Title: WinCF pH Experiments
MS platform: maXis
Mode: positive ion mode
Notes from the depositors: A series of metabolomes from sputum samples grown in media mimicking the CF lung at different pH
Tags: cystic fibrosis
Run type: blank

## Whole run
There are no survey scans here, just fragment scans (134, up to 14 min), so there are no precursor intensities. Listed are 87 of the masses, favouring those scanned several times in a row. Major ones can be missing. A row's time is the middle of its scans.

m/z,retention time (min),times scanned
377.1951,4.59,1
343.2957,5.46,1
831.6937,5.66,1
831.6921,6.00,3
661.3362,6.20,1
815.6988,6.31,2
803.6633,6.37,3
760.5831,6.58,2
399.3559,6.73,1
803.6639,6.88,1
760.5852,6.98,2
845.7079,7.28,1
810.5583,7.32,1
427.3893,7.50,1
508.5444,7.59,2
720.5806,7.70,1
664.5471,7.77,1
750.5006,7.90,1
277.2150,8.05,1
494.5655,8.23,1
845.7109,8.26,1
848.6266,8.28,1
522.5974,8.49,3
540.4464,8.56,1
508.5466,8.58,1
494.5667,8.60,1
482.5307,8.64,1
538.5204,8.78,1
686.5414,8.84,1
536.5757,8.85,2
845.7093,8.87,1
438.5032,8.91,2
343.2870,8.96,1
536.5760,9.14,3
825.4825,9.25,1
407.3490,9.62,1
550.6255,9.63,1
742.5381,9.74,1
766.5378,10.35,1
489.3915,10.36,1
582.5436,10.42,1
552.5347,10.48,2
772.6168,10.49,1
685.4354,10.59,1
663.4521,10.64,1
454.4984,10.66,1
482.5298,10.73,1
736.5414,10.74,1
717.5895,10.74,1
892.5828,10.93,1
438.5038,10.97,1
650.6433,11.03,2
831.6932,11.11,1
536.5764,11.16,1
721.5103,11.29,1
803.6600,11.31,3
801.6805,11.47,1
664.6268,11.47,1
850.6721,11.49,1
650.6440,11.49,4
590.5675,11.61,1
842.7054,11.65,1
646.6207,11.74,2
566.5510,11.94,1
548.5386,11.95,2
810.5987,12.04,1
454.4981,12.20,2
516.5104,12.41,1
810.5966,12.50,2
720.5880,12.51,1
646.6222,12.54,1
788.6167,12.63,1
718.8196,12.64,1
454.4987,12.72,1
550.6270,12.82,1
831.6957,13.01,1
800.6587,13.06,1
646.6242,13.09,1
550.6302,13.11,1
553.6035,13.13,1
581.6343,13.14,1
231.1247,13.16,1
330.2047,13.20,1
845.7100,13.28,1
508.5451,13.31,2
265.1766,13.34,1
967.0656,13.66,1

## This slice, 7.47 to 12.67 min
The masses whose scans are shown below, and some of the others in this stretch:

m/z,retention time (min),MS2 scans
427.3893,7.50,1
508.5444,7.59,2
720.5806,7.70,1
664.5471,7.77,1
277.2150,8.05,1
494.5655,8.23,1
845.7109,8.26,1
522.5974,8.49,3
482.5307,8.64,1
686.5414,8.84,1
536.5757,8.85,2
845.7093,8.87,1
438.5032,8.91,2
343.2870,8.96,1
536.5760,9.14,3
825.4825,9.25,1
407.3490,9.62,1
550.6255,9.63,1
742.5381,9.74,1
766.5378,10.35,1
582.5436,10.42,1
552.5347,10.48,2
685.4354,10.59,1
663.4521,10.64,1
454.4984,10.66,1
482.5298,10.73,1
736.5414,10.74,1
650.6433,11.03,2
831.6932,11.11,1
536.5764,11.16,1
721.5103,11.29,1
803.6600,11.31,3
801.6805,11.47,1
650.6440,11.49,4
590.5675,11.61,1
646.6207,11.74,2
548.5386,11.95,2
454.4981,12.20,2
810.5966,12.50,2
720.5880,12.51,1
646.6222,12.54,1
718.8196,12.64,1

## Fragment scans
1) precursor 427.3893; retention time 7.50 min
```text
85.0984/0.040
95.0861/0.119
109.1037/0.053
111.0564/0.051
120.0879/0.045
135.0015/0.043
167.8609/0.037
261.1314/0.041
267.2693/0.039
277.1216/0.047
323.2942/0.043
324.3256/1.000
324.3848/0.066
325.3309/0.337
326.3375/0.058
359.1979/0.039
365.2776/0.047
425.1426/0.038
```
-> Likely formula C25H50N2O3 ([M+H]+, ion C25H51N2O3+). Class: Carboxylic acids and derivatives.
Chance of each structure for C25H50N2O3 [M+H]+:
carboxymethyl-dimethyl-[3-(octadecanoylamino)propyl]azanium, CCCCCCCCCCCCCCCCCC(=O)NCCC[N+](C)(C)CC(=O)[O-] (0.38)
CC(C)CCCCCCCCCCCCCCC(=O)NCCC[N+](C)(C)CC(=O)[O-] (0.04)
something else (0.58)
Annotated peaks:
m/z 95.0861 C7H11+
m/z 323.2942 C21H39O2+
m/z 324.3256 C21H42NO+

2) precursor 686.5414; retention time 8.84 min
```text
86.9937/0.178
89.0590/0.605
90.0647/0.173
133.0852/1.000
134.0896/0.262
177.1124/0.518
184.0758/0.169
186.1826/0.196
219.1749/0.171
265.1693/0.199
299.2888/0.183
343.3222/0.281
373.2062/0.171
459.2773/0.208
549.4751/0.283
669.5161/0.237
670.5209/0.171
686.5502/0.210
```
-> Ion formula probably C35H76NO11+.
Annotated peaks:
m/z 89.0590 C4H9O2+
m/z 133.0852 C6H13O3+
m/z 177.1124 C8H17O4+
m/z 219.1749 C15H23O+
m/z 373.2062 C15H33O10+
m/z 459.2773 C20H43O11+
m/z 669.5161 C35H73O11+ loss of NH3

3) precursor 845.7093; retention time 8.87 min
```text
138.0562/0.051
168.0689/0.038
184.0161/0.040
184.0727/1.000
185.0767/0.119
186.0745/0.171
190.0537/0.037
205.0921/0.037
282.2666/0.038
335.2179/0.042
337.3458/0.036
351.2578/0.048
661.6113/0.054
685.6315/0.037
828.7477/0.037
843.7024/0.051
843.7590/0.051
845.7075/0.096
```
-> Ion formula probably C48H98N2O7P+.

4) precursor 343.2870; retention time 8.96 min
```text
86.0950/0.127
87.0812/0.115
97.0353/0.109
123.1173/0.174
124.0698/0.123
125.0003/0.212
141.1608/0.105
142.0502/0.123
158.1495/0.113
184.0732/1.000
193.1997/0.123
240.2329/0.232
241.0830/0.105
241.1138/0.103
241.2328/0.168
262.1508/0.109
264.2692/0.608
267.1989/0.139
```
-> Small ions: 142.0502 C6H8NO3+, 123.1173 C9H15+, 87.0812 C5H11O+.

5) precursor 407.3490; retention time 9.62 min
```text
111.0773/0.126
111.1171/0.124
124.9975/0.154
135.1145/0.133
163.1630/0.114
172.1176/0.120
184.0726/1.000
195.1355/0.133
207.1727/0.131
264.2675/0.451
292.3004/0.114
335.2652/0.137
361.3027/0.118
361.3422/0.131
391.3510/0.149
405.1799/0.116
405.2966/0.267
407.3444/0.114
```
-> Neutral losses: CH2O2 to 361.3422. Small ions: 111.1171 C8H15+.

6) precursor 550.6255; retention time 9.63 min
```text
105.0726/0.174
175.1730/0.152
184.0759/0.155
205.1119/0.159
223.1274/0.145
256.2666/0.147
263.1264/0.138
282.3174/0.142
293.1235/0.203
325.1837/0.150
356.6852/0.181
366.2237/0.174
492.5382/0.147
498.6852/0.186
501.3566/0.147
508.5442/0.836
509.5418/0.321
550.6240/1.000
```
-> Ion formula probably C38H80N+. A better scan would help confirm this. Some main peaks are unassigned, so the spectrum may be mixed.

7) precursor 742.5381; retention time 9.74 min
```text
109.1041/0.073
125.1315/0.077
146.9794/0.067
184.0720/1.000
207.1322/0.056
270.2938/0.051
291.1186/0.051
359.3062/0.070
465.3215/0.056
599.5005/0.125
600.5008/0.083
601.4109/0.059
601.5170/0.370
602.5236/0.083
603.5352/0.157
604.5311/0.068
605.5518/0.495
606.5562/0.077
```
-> The ion is C41H77NO8P+. Class: Glycerophospholipids.
Annotated peaks:
m/z 125.1315 C9H17+
m/z 291.1186 C9H24O8P+
m/z 599.5005 C39H67O4+
m/z 600.5008 C38H66NO4+
m/z 601.5170 C39H69O4+
m/z 602.5236 C35H73NO4P+
m/z 603.5352 C39H71O4+
m/z 604.5311 C38H70NO4+
m/z 605.5518 C39H73O4+

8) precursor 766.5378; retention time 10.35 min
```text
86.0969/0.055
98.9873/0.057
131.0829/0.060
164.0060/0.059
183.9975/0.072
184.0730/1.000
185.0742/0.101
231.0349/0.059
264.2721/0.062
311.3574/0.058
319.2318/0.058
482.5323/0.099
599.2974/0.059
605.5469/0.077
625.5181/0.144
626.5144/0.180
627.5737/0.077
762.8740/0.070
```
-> Ion formula probably C43H77NO8P+. Class: Glycerophospholipids.
Annotated peaks:
m/z 86.0969 C5H12N+
m/z 605.5469 C39H73O4+
m/z 625.5181 C41H69O4+
m/z 627.5737 C42H75O3+

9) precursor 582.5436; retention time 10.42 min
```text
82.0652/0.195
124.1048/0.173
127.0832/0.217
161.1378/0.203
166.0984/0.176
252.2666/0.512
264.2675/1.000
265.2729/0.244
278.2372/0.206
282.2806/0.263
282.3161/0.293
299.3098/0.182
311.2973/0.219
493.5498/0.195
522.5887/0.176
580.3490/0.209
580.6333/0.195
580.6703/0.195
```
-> Ion formula probably C36H72NO4+. Some main peaks are unassigned, so the spectrum may be mixed.

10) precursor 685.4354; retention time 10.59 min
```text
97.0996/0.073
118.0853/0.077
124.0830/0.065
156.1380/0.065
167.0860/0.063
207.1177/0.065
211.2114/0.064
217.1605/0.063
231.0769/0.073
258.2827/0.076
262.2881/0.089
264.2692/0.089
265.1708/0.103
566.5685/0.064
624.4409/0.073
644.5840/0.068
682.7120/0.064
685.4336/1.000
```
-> The ion is C42H63NaO4P+. This ion alone may not settle the call.

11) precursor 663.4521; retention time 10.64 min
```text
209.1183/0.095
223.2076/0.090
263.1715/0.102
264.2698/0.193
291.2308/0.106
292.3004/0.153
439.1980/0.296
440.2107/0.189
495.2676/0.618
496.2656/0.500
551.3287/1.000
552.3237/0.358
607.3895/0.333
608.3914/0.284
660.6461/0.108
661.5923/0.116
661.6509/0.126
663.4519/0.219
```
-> Tentatively Tris(2,4-di-tert-butylphenyl)phosphate, CC(C)(C)c1ccc(OP(=O)(Oc2ccc(C(C)(C)C)cc2C(C)(C)C)Oc2ccc(C(C)(C)C)cc2C(C)(C)C)c(C(C)(C)C)c1 (C42H63O4P, [M+H]+).

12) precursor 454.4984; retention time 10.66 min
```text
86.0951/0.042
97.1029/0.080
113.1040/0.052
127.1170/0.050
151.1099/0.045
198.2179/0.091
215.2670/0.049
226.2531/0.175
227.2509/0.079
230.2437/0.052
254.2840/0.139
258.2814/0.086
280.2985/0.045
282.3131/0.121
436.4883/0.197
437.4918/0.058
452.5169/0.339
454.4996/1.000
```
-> Ion formula probably C30H64NO+.

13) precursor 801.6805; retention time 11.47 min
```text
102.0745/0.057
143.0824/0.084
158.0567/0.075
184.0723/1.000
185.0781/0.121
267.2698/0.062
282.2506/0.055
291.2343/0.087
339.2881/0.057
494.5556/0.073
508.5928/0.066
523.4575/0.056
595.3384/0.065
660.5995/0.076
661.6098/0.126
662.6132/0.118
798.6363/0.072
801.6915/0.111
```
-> [M+H]+ of SM 41:1;O2, C46H93N2O6P (rule-based lipid annotation). Only the total of carbons and double bonds is known.
Annotated peaks:
m/z 143.0824 C6H11N2O2+
m/z 158.0567 C3H13NO4P+
m/z 339.2881 C21H39O3+
m/z 523.4575 C28H64N2O4P+
m/z 801.6915 C46H94N2O6P+ (precursor)

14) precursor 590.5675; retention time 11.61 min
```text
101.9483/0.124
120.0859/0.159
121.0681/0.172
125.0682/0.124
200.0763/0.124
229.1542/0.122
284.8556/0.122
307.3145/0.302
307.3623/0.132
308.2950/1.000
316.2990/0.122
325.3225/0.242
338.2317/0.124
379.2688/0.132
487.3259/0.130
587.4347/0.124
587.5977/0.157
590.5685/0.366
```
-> Unassigned.

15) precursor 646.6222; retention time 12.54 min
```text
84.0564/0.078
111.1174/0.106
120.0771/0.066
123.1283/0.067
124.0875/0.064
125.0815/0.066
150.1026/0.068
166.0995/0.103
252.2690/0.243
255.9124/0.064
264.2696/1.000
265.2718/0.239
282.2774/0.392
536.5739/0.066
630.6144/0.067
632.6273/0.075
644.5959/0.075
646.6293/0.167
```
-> Small ions: 125.0815 C5H9N4+, 111.1174 C8H15+.

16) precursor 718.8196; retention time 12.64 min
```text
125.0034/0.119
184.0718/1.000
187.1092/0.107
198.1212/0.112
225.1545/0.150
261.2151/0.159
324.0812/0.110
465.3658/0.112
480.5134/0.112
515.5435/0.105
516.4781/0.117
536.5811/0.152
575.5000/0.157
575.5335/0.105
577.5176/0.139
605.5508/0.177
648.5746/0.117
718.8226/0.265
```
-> No annotation.

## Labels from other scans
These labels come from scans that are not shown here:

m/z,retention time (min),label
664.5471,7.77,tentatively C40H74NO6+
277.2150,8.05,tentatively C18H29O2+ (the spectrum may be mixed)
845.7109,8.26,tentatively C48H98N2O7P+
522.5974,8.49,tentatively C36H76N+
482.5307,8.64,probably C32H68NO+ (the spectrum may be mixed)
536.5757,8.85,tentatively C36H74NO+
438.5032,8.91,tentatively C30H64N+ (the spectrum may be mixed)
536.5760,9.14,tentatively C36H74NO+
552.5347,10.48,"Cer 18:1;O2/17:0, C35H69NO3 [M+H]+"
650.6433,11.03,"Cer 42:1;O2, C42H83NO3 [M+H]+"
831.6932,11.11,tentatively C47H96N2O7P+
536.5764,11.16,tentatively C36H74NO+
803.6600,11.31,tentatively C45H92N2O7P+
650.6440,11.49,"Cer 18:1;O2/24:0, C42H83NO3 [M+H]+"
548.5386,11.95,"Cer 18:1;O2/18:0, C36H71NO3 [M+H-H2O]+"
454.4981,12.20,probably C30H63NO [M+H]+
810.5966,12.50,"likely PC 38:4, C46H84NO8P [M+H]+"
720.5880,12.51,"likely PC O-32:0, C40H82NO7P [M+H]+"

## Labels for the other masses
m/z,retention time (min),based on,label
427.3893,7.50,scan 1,probably C25H50N2O3 [M+H]+
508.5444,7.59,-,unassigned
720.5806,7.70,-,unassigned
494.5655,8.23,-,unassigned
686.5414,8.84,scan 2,tentatively C35H76NO11+
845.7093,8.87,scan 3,tentatively C48H98N2O7P+
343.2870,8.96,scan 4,unassigned
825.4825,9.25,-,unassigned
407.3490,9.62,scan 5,unassigned
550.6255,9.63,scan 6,tentatively C38H80N+ (the spectrum may be mixed)
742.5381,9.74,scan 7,C41H77NO8P+
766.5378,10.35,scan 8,tentatively C43H77NO8P+
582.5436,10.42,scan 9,tentatively C36H72NO4+ (the spectrum may be mixed)
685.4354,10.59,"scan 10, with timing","probably [M+Na]+ of the molecule that gives 663.4521 (tentatively Tris(2,4-di-tert-butylphenyl)phosphate), usually a lab contaminant"
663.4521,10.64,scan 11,"tentatively Tris(2,4-di-tert-butylphenyl)phosphate, C42H63O4P [M+H]+, usually a lab contaminant"
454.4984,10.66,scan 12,tentatively C30H64NO+
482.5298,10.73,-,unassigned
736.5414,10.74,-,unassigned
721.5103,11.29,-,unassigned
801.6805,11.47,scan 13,"SM 41:1;O2, C46H93N2O6P [M+H]+"
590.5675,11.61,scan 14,unassigned
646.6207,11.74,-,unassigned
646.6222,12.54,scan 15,unassigned
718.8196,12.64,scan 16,unassigned

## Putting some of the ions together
- At 10.64 min, 2 masses probably come from one molecule, tentatively Tris(2,4-di-tert-butylphenyl)phosphate (C42H63O4P), usually a lab contaminant: 663.4521 [M+H]+ and 685.4354 [M+Na]+.